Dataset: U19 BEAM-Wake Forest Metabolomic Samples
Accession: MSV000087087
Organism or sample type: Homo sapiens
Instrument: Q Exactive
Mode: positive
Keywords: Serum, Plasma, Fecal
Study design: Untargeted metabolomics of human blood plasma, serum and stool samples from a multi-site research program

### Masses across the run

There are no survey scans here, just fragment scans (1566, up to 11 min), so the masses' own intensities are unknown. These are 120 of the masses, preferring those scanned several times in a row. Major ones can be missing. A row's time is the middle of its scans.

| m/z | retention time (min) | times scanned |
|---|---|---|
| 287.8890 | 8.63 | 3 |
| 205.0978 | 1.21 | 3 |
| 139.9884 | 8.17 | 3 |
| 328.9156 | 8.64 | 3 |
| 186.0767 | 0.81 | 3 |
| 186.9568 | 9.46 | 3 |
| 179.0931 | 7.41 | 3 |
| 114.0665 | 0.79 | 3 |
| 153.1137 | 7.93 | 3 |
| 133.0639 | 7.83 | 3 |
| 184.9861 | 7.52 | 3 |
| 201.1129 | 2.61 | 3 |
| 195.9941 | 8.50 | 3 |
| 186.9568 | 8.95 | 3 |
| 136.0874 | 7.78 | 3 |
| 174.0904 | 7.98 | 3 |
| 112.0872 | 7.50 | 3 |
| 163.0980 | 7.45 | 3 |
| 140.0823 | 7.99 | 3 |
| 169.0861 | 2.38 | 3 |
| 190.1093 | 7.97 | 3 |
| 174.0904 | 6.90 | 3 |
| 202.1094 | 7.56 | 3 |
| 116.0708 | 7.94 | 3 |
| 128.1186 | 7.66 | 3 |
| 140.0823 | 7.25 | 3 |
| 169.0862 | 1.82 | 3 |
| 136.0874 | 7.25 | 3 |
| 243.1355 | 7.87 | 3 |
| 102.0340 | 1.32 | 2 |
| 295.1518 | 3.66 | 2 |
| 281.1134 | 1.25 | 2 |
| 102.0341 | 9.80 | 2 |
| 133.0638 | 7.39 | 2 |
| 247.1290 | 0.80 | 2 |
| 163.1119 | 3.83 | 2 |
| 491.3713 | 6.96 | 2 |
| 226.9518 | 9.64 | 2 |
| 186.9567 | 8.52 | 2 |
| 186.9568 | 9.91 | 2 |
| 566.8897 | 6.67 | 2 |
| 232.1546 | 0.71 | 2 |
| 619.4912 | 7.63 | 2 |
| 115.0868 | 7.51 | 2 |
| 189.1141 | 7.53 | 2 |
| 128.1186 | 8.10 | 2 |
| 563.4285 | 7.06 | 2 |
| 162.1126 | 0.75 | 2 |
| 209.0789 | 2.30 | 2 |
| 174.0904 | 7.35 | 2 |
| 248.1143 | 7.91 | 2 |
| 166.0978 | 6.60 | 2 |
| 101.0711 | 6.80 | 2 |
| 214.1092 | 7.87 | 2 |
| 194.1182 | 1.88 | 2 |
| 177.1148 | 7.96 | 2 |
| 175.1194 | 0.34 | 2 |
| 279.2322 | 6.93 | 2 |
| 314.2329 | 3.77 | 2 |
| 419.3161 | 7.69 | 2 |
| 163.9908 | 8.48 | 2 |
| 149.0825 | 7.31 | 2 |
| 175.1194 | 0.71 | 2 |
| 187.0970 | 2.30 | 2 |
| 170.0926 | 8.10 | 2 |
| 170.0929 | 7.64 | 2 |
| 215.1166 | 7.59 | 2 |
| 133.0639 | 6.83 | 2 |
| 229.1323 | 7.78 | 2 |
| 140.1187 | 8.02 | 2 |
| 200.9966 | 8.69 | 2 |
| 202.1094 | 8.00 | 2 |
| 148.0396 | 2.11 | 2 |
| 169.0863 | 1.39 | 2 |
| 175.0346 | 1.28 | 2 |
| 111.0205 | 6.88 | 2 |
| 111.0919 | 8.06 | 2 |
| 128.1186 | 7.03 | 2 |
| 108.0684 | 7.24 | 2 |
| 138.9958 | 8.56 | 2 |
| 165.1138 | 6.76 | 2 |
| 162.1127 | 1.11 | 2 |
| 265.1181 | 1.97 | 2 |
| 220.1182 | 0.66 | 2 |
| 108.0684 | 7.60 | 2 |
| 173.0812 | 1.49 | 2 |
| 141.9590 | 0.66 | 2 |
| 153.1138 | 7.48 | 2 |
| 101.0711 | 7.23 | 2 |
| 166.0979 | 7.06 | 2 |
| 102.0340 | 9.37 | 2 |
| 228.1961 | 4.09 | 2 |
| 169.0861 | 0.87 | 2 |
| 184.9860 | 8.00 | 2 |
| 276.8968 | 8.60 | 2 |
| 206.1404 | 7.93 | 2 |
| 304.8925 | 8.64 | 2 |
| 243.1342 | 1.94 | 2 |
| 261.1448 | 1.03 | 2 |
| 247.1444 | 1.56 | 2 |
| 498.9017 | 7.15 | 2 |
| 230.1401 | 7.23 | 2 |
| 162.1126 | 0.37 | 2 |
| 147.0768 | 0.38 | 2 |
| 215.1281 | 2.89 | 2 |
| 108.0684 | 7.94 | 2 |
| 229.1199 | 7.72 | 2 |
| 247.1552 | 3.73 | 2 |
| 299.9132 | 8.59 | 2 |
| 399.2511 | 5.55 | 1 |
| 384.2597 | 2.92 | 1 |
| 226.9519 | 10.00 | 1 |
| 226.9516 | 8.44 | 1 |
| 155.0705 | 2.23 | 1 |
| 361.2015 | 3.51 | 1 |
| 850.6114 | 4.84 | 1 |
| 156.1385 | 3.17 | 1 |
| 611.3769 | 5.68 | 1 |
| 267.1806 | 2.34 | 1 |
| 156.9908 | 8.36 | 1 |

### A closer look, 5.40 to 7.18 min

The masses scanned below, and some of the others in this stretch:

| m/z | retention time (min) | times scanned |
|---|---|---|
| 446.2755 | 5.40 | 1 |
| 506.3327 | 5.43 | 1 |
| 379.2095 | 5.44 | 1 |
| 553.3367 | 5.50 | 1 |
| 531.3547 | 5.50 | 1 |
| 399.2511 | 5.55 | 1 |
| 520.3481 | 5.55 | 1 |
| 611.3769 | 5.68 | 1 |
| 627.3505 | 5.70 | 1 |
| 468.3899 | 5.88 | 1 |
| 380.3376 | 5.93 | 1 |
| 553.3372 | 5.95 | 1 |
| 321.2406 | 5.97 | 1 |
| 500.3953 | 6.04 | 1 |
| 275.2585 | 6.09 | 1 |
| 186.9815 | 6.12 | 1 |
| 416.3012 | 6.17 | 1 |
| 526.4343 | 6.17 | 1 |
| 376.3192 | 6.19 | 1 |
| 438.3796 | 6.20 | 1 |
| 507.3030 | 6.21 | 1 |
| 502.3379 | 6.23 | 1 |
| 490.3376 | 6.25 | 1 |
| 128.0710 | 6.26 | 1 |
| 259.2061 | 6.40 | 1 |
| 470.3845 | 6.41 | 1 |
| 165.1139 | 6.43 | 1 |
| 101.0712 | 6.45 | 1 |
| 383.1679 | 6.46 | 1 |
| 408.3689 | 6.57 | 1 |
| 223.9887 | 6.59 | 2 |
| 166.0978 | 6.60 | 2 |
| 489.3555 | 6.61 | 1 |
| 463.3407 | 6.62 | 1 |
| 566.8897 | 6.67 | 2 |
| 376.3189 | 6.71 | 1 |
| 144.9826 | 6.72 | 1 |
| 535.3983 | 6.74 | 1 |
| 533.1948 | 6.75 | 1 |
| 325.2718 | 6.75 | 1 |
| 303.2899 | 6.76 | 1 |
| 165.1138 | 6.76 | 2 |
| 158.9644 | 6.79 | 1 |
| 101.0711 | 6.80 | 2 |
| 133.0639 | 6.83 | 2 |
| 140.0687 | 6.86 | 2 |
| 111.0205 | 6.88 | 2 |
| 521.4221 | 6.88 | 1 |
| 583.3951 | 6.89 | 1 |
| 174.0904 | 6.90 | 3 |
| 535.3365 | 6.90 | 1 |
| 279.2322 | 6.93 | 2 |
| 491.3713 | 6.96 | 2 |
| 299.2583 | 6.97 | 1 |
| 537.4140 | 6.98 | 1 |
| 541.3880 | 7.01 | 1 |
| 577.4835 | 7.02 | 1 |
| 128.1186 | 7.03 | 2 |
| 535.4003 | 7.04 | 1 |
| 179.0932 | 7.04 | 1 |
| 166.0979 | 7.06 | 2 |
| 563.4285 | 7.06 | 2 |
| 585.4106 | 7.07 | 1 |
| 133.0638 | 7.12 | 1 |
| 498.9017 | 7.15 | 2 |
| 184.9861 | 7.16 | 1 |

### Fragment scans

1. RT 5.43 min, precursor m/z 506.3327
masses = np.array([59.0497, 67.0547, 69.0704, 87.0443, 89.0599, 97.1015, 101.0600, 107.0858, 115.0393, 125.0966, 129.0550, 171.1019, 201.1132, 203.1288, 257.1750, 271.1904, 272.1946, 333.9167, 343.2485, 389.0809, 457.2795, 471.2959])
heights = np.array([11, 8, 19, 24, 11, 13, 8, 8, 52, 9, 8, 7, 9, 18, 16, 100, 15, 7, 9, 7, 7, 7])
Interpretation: Ion C25H48NO9+, likely [M+NH4]+ of C25H44O9; structure open. Estimated probability 0.97.
Annotated peaks:
- 59.0497 C3H7O+
- 67.0547 C5H7+
- 69.0704 C5H9+
- 87.0443 C4H7O2+
- 89.0599 C4H9O2+
- 97.1015 C7H13+
- 101.0600 C5H9O2+
- 107.0858 C8H11+
- 115.0393 C5H7O3+
- 125.0966 C8H13O+
- 129.0550 C6H9O3+
- 171.1019 C9H15O3+
- 201.1132 C10H17O4+
- 203.1288 C10H19O4+
- 257.1750 C14H25O4+
- 271.1904 C15H27O4+
- 343.2485 C19H35O5+ (C6H13NO4 lost)
- 457.2795 C24H41O8+
- 471.2959 C25H43O8+ (H2O + NH3 lost)

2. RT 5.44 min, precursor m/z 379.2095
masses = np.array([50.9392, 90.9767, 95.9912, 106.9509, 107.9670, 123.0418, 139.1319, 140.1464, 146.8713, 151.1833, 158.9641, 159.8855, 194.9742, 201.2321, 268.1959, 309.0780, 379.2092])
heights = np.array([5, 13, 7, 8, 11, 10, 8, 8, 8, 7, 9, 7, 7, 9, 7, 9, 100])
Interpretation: Ion formula probably C19H32NaO6+. This ion alone may not settle the call.

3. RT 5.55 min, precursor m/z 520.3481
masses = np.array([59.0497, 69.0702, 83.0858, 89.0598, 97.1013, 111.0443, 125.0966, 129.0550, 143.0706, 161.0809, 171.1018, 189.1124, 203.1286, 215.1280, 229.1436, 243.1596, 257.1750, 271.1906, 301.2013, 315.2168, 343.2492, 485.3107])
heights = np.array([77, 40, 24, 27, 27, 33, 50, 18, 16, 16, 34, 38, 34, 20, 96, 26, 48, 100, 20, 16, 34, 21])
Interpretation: Ion formula probably C26H50NO9+. Estimated probability 0.80.
Annotated peaks:
- 59.0497 C3H7O+
- 69.0702 C5H9+
- 83.0858 C6H11+
- 89.0598 C4H9O2+
- 97.1013 C7H13+
- 111.0443 C6H7O2+
- 125.0966 C8H13O+
- 129.0550 C6H9O3+
- 143.0706 C7H11O3+
- 161.0809 C7H13O4+
- 171.1018 C9H15O3+
- 189.1124 C9H17O4+
- 203.1286 C10H19O4+
- 215.1280 C11H19O4+
- 229.1436 C12H21O4+
- 243.1596 C13H23O4+
- 257.1750 C14H25O4+
- 271.1906 C15H27O4+
- 301.2013 C16H29O5+
- 315.2168 C17H31O5+
- 343.2492 C19H35O5+ (C7H15NO4 lost)
- 485.3107 C26H45O8+ (H2O + NH3 lost)

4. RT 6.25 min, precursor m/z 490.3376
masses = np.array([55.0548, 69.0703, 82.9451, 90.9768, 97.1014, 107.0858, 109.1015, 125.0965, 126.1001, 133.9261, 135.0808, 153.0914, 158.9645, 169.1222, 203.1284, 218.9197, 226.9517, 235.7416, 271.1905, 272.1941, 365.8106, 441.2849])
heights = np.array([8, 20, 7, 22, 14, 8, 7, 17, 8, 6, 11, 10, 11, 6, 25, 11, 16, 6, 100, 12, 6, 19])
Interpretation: Ion C25H48NO8+, likely [M+NH4]+ of C25H44O8; structure open. Estimated probability 0.95. Likely class: Fatty Acyls.
Annotated peaks:
- 55.0548 C4H7+
- 69.0703 C5H9+
- 97.1014 C7H13+
- 107.0858 C8H11+
- 109.1015 C8H13+
- 125.0965 C8H13O+
- 135.0808 C9H11O+
- 153.0914 C9H13O2+
- 169.1222 C10H17O2+
- 203.1284 C10H19O4+
- 271.1905 C15H27O4+
- 441.2849 C24H41O7+
Candidates for C25H44O8 [M+NH4]+, with the chance of each:
- COC(=O)CCCCCCCC(=O)OCC(C)(C)COC(=O)CCCCCCCC(=O)OC (in silico), p=0.17
- other, p=0.83

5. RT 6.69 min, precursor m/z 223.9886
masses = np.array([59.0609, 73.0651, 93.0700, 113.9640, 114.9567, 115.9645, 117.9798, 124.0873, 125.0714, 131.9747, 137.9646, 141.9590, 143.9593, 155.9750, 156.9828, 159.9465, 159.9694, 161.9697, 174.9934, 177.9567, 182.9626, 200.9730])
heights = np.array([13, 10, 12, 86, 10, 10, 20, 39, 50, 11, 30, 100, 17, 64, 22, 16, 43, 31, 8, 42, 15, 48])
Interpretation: Likely inorganic or metal-containing ion. Estimated probability 0.80.

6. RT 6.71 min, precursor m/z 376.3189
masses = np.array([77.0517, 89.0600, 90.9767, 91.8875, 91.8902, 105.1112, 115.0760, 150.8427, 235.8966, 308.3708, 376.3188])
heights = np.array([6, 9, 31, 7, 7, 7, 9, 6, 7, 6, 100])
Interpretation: Composition C22H43NNaO2+; not identified further. This ion alone may not settle the call.

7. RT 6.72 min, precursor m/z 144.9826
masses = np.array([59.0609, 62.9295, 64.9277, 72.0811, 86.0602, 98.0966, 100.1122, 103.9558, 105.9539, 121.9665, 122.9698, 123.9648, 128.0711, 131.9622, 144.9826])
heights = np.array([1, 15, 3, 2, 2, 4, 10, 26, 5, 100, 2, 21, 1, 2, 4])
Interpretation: Likely inorganic or metal-containing ion. Estimated probability 0.80.

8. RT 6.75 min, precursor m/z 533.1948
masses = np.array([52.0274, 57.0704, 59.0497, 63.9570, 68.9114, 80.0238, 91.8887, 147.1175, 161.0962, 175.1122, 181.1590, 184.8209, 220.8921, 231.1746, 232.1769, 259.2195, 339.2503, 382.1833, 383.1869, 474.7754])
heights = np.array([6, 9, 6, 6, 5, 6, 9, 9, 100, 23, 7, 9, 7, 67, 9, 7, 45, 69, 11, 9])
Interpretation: Fragments with one fitting formula: 147.1175 C11H15+, 59.0497 C3H7O+, 57.0704 C4H9+. No formula scored well. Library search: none.

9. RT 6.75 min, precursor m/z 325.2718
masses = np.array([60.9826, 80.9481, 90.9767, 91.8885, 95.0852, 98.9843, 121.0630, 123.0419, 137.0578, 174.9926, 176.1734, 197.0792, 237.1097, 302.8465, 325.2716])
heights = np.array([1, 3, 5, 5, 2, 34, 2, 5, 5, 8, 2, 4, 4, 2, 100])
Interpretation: Composition C18H38NaO3+; not identified further. This ion alone may not settle the call.

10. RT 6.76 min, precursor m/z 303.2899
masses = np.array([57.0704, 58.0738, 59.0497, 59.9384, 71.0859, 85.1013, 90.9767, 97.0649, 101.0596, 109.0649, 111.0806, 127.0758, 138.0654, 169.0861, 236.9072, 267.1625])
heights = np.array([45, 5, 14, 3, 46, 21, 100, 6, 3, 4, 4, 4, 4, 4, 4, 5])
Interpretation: Composition C18H39O3+; not identified further. Estimated probability 0.99. Likely class: Organooxygen compounds.
Annotated peaks:
- 57.0704 C4H9+
- 59.0497 C3H7O+
- 71.0859 C5H11+
- 85.1013 C6H13+
- 97.0649 C6H9O+
- 111.0806 C7H11O+

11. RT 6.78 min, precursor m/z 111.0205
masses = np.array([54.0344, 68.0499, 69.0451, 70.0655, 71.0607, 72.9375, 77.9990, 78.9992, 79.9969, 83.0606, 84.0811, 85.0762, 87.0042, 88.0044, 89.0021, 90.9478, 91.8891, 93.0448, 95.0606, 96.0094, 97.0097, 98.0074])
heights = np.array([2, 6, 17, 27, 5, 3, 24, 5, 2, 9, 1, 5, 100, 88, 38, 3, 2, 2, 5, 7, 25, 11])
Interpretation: No formula scored well. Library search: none.

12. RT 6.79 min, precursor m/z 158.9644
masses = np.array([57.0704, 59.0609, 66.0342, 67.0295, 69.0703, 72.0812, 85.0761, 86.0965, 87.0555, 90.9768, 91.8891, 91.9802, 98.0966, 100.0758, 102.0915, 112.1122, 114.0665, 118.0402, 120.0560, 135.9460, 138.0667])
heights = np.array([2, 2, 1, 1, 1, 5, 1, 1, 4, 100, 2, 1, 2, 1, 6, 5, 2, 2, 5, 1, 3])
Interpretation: Likely salt cluster ion. This scan alone may not settle the call. Estimated probability 0.78.

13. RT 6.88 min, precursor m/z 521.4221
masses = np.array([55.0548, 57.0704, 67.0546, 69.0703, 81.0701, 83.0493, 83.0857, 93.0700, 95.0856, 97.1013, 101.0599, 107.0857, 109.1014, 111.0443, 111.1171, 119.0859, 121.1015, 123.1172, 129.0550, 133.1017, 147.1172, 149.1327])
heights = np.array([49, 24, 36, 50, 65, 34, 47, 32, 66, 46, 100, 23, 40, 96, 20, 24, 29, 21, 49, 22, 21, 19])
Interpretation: Formula candidates: C32H57O5+ 0.86. The first would be C32H56O5 as [M+H]+. Under C32H57O5+: fragments: 149.1327 C11H17+, 147.1172 C11H15+, 133.1017 C10H13+, 129.0550 C6H9O3+, 123.1172 C9H15+, 121.1015 C9H13+, 119.0859 C9H11+, 111.1171 C8H15+, 111.0443 C6H7O2+, 109.1014 C8H13+, 107.0857 C8H11+, 101.0599 C5H9O2+, 97.1013 C7H13+, 95.0856 C7H11+, 93.0700 C7H9+, 83.0857 C6H11+, 83.0493 C5H7O+, 81.0701 C6H9+, 69.0703 C5H9+, 67.0546 C5H7+, 57.0704 C4H9+, 55.0548 C4H7+. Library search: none.

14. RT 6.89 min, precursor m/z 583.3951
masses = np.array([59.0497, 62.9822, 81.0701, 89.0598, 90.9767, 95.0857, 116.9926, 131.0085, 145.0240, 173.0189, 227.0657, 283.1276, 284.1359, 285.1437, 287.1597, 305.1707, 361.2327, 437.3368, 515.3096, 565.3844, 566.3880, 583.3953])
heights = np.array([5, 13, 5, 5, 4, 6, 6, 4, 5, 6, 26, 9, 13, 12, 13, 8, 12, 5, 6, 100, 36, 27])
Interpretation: Neutral losses: H2O to 565.3844. Fragments with one fitting formula: 95.0857 C7H11+, 89.0598 C4H9O2+. No formula scored well. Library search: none.

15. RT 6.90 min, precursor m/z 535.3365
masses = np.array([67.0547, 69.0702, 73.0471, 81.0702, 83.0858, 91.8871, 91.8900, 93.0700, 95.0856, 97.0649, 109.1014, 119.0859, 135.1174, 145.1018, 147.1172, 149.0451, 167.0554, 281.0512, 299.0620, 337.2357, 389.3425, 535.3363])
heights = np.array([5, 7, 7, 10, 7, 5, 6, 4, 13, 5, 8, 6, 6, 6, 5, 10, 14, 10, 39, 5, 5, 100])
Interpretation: Fragments with one fitting formula: 149.0451 C5H9O5+, 147.1172 C11H15+, 145.1018 C11H13+, 135.1174 C10H15+, 119.0859 C9H11+, 109.1014 C8H13+, 97.0649 C6H9O+, 95.0856 C7H11+, 93.0700 C7H9+, 83.0858 C6H11+, 81.0702 C6H9+, 69.0702 C5H9+, 67.0547 C5H7+. No formula scored well. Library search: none.

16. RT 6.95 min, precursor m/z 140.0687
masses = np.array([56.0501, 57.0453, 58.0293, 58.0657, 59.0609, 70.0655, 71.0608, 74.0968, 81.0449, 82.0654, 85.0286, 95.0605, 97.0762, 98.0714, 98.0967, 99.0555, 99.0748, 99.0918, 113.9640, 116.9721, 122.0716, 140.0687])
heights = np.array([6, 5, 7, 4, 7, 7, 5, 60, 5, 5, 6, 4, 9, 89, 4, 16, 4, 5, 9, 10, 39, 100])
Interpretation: Fragments with one fitting formula: 99.0555 C4H7N2O+, 98.0714 C4H8N3+, 81.0449 C4H5N2+, 71.0608 C3H7N2+, 70.0655 C4H8N+, 59.0609 C2H7N2+, 58.0293 C2H4NO+, 56.0501 C3H6N+. No formula scored well. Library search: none.

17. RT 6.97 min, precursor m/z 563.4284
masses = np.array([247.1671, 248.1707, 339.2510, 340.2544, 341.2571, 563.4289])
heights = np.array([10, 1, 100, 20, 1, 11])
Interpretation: Ion formula probably C32H60NaO6+. Estimated probability 0.59.
Annotated peaks:
- 247.1671 C14H24NaO2+
- 339.2510 C18H36NaO4+
- 563.4289 C32H60NaO6+ (precursor)

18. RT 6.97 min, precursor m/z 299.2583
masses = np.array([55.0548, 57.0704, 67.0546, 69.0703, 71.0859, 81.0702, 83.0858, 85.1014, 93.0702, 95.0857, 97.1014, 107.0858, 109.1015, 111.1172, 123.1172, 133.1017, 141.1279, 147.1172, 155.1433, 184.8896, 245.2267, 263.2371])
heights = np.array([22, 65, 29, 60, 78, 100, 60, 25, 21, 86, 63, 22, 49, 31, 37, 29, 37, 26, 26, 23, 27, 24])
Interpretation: Ion C18H35O3+, likely [M+H]+ of C18H34O3; structure open. Estimated probability 0.84. Likely class: Fatty Acyls.
Annotated peaks:
- 55.0548 C4H7+
- 57.0704 C4H9+
- 67.0546 C5H7+
- 69.0703 C5H9+
- 71.0859 C5H11+
- 81.0702 C6H9+
- 83.0858 C6H11+
- 85.1014 C6H13+
- 93.0702 C7H9+
- 95.0857 C7H11+
- 97.1014 C7H13+
- 107.0858 C8H11+
- 109.1015 C8H13+ (C10H22O3 lost)
- 111.1172 C8H15+ (C10H20O3 lost)
- 123.1172 C9H15+ (C9H20O3 lost)
- 133.1017 C10H13+
- 141.1279 C9H17O+ (C9H18O2 lost)
- 147.1172 C11H15+
- 155.1433 C10H19O+ (C8H16O2 lost)
- 245.2267 C18H29+ (3 H2O lost)
- 263.2371 C18H31O+ (2 H2O lost)

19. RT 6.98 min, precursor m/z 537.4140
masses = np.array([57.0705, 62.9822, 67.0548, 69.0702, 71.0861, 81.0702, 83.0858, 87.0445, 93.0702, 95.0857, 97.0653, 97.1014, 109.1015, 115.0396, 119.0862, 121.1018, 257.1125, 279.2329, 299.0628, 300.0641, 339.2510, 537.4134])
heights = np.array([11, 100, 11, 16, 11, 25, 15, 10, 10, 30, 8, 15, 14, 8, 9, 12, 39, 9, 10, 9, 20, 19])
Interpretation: Fragments with one fitting formula: 121.1018 C9H13+, 119.0862 C9H11+, 115.0396 C5H7O3+, 109.1015 C8H13+, 97.1014 C7H13+, 97.0653 C6H9O+, 95.0857 C7H11+, 93.0702 C7H9+, 87.0445 C4H7O2+, 83.0858 C6H11+, 81.0702 C6H9+, 71.0861 C5H11+, 69.0702 C5H9+, 67.0548 C5H7+. No formula scored well. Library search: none.

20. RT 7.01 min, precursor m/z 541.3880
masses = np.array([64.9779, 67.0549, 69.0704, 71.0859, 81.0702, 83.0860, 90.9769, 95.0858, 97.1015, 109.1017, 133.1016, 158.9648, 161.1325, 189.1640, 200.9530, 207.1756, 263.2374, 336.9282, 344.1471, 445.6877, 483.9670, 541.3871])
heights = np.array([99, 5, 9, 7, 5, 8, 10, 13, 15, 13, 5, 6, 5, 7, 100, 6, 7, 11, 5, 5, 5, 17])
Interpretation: Ion formula probably C32H54NaO5+. This ion alone may not settle the call. Much of the strong signal is not assigned to this ion.

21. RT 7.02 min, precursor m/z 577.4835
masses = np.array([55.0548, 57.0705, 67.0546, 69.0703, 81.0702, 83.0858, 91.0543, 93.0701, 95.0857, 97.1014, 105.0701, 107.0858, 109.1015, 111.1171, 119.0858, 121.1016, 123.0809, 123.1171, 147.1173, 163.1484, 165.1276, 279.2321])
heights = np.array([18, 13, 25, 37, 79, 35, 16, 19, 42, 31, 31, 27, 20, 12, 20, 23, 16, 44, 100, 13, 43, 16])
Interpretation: Ion formula probably C36H65O5+. This spectrum alone may not be enough to confirm it. Estimated probability 0.70.
Annotated peaks:
- 55.0548 C4H7+
- 57.0705 C4H9+
- 67.0546 C5H7+
- 69.0703 C5H9+
- 81.0702 C6H9+
- 83.0858 C6H11+
- 91.0543 C7H7+
- 93.0701 C7H9+
- 95.0857 C7H11+
- 97.1014 C7H13+
- 105.0701 C8H9+
- 107.0858 C8H11+
- 109.1015 C8H13+
- 111.1171 C8H15+
- 119.0858 C9H11+
- 121.1016 C9H13+
- 123.0809 C8H11O+
- 123.1171 C9H15+
- 147.1173 C11H15+
- 163.1484 C12H19+
- 165.1276 C11H17O+
- 279.2321 C18H31O2+

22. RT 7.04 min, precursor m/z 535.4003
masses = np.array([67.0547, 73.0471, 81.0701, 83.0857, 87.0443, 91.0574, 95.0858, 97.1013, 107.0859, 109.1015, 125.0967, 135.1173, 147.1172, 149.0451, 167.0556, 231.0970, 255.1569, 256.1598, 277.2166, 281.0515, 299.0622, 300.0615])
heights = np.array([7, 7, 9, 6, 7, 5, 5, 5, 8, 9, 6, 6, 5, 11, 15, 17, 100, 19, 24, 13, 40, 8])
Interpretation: Fragments with one fitting formula: 149.0451 C5H9O5+, 147.1172 C11H15+, 135.1173 C10H15+, 125.0967 C8H13O+, 109.1015 C8H13+, 107.0859 C8H11+, 97.1013 C7H13+, 95.0858 C7H11+, 87.0443 C4H7O2+, 83.0857 C6H11+, 81.0701 C6H9+, 67.0547 C5H7+. No formula scored well. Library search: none.

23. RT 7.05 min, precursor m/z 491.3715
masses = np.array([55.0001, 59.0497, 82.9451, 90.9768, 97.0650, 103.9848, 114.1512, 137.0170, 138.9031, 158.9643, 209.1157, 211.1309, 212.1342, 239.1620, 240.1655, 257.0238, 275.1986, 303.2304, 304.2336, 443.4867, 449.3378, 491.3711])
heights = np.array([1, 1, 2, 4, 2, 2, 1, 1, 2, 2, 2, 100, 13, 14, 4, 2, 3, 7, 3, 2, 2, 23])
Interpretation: Ion formula probably C28H52NaO5+. This ion alone may not settle the call. Estimated probability 0.72.
Annotated peaks:
- 211.1309 C10H20NaO3+
- 239.1620 C12H24NaO3+
- 303.2304 C18H32NaO2+ (C10H20O3 lost)
- 491.3711 C28H52NaO5+ (precursor)

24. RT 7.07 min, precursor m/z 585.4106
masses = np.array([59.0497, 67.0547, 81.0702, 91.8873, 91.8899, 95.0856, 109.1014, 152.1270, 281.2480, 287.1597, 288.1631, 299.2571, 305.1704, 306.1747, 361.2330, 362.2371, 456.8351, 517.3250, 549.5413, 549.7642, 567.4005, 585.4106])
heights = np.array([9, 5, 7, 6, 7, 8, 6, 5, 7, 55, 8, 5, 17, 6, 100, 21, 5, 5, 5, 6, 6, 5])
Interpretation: Ion formula probably C31H57N2O8+. This scan alone may not settle the call. Estimated probability 0.72.
Annotated peaks:
- 59.0497 C3H7O+
- 67.0547 C5H7+
- 81.0702 C6H9+
- 95.0856 C7H11+
- 109.1014 C8H13+
- 281.2480 C18H33O2+
- 305.1704 C13H25N2O6+
- 361.2330 C17H33N2O6+
- 567.4005 C31H55N2O7+ (H2O lost)
- 585.4106 C31H57N2O8+ (precursor)

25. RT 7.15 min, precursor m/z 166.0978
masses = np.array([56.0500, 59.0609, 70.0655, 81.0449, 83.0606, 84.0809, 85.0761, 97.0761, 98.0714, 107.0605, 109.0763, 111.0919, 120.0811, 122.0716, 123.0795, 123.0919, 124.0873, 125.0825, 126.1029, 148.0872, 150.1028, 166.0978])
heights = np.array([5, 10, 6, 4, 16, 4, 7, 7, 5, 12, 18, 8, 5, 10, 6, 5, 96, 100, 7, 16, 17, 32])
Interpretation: Ion C8H12N3O+, likely [M+H]+ of C8H11N3O; structure open. This scan alone may not settle the call. Estimated probability 0.84.
Annotated peaks:
- 56.0500 C3H6N+ (C5H6N2O lost)
- 59.0609 C2H7N2+ (C6H5NO lost)
- 70.0655 C4H8N+ (C4H4N2O lost)
- 81.0449 C4H5N2+ (C4H7NO lost)
- 83.0606 C4H7N2+ (C4H5NO lost)
- 84.0809 C5H10N+ (C3H2N2O lost)
- 85.0761 C4H9N2+ (C4H3NO lost)
- 97.0761 C5H9N2+ (C3H3NO lost)
- 98.0714 C4H8N3+ (C4H4O lost)
- 107.0605 C6H7N2+ (C2H5NO lost)
- 109.0763 C6H9N2+ (C2H3NO lost)
- 111.0919 C6H11N2+ (C2HNO lost)
- 122.0716 C6H8N3+ (C2H4O lost)
- 123.0919 C7H11N2+ (HNCO lost)
- 124.0873 C6H10N3+ (C2H2O lost)
- 148.0872 C8H10N3+ (H2O lost)
- 166.0978 C8H12N3O+ (precursor)
Candidates for C8H11N3O [M+H]+, with the chance of each:
- N-(2,5-dimethylpyrimidin-4-yl)acetamide, CC(=O)Nc1nc(C)ncc1C (in silico), p=0.08
- CC(=O)Nc1cnc(C)nc1C (in silico), p=0.04
- CC(=O)Nc1nc(C)cnc1C (in silico), p=0.03
- other, p=0.85

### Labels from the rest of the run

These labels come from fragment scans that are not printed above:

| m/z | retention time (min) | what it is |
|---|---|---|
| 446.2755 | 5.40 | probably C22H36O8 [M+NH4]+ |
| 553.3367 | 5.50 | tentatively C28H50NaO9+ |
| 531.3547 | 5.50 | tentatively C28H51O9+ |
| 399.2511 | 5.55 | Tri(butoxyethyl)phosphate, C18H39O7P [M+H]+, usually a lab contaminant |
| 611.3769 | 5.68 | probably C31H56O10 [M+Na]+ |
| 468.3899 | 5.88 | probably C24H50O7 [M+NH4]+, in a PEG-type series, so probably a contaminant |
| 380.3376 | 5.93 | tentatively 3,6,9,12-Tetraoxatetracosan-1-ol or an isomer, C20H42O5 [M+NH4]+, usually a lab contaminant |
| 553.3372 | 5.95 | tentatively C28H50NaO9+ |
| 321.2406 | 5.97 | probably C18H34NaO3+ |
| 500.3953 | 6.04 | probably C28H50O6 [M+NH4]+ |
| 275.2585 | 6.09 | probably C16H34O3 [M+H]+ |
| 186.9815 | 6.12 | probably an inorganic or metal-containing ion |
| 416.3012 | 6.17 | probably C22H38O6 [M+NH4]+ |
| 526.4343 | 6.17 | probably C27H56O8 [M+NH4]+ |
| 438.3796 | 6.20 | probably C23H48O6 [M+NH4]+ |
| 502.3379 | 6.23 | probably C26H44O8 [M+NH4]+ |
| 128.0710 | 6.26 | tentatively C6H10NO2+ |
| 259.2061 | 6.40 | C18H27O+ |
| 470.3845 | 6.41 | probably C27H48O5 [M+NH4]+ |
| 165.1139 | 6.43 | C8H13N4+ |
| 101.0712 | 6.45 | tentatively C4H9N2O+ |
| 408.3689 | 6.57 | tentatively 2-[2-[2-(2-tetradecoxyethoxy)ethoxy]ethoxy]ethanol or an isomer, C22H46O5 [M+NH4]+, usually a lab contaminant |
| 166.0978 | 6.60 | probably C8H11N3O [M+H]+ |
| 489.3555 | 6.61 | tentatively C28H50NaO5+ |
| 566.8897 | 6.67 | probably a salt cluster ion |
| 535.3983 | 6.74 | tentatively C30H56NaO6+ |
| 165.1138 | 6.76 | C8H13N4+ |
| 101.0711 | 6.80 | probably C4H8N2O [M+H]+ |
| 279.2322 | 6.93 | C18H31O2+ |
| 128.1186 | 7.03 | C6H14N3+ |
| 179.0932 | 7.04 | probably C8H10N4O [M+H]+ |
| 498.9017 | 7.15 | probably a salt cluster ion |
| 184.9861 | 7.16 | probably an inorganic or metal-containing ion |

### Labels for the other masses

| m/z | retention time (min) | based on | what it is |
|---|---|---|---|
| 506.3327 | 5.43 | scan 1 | probably C25H44O9 [M+NH4]+ |
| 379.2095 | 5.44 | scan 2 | tentatively C19H32NaO6+ |
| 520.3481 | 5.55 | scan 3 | tentatively C26H50NO9+ |
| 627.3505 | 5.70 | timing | probably [M+K]+ of the molecule that gives 611.3769 (C31H56O10) |
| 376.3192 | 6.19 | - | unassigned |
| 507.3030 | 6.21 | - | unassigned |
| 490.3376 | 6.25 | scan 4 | probably C25H44O8 [M+NH4]+ |
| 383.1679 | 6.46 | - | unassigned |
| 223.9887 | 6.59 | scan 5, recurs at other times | probably an inorganic or metal-containing ion (perhaps background, or a peak's tail) |
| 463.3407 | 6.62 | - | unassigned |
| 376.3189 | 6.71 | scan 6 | probably C22H43NNaO2+ |
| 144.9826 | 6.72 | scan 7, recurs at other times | probably an inorganic or metal-containing ion (perhaps background, or a peak's tail) |
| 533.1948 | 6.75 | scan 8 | unassigned |
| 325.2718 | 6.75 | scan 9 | probably C18H38NaO3+ |
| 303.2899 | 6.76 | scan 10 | C18H39O3+ |
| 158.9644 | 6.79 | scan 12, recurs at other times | probably a salt cluster ion (perhaps background, or a peak's tail) |
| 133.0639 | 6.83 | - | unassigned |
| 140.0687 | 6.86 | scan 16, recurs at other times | unassigned (perhaps background, or a peak's tail) |
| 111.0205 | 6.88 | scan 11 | unassigned |
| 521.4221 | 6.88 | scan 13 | unassigned |
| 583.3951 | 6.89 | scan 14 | unassigned |
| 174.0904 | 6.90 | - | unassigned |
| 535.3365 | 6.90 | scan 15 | unassigned |
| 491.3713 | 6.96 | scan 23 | tentatively C28H52NaO5+ |
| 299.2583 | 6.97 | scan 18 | probably C18H34O3 [M+H]+ |
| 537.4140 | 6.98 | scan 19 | unassigned |
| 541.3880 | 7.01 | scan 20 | tentatively C32H54NaO5+ (the spectrum may be mixed) |
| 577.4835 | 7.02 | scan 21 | tentatively C36H65O5+ |
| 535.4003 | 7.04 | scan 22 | unassigned |
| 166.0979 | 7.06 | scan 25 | probably C8H11N3O [M+H]+ |
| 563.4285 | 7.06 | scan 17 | tentatively C32H60NaO6+ |
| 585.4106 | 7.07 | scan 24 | tentatively C31H57N2O8+ |
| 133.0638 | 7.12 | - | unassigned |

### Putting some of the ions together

- At 5.68 min, 2 masses probably come from one molecule, C31H56O10: 611.3769 [M+Na]+ and 627.3505 [M+K]+.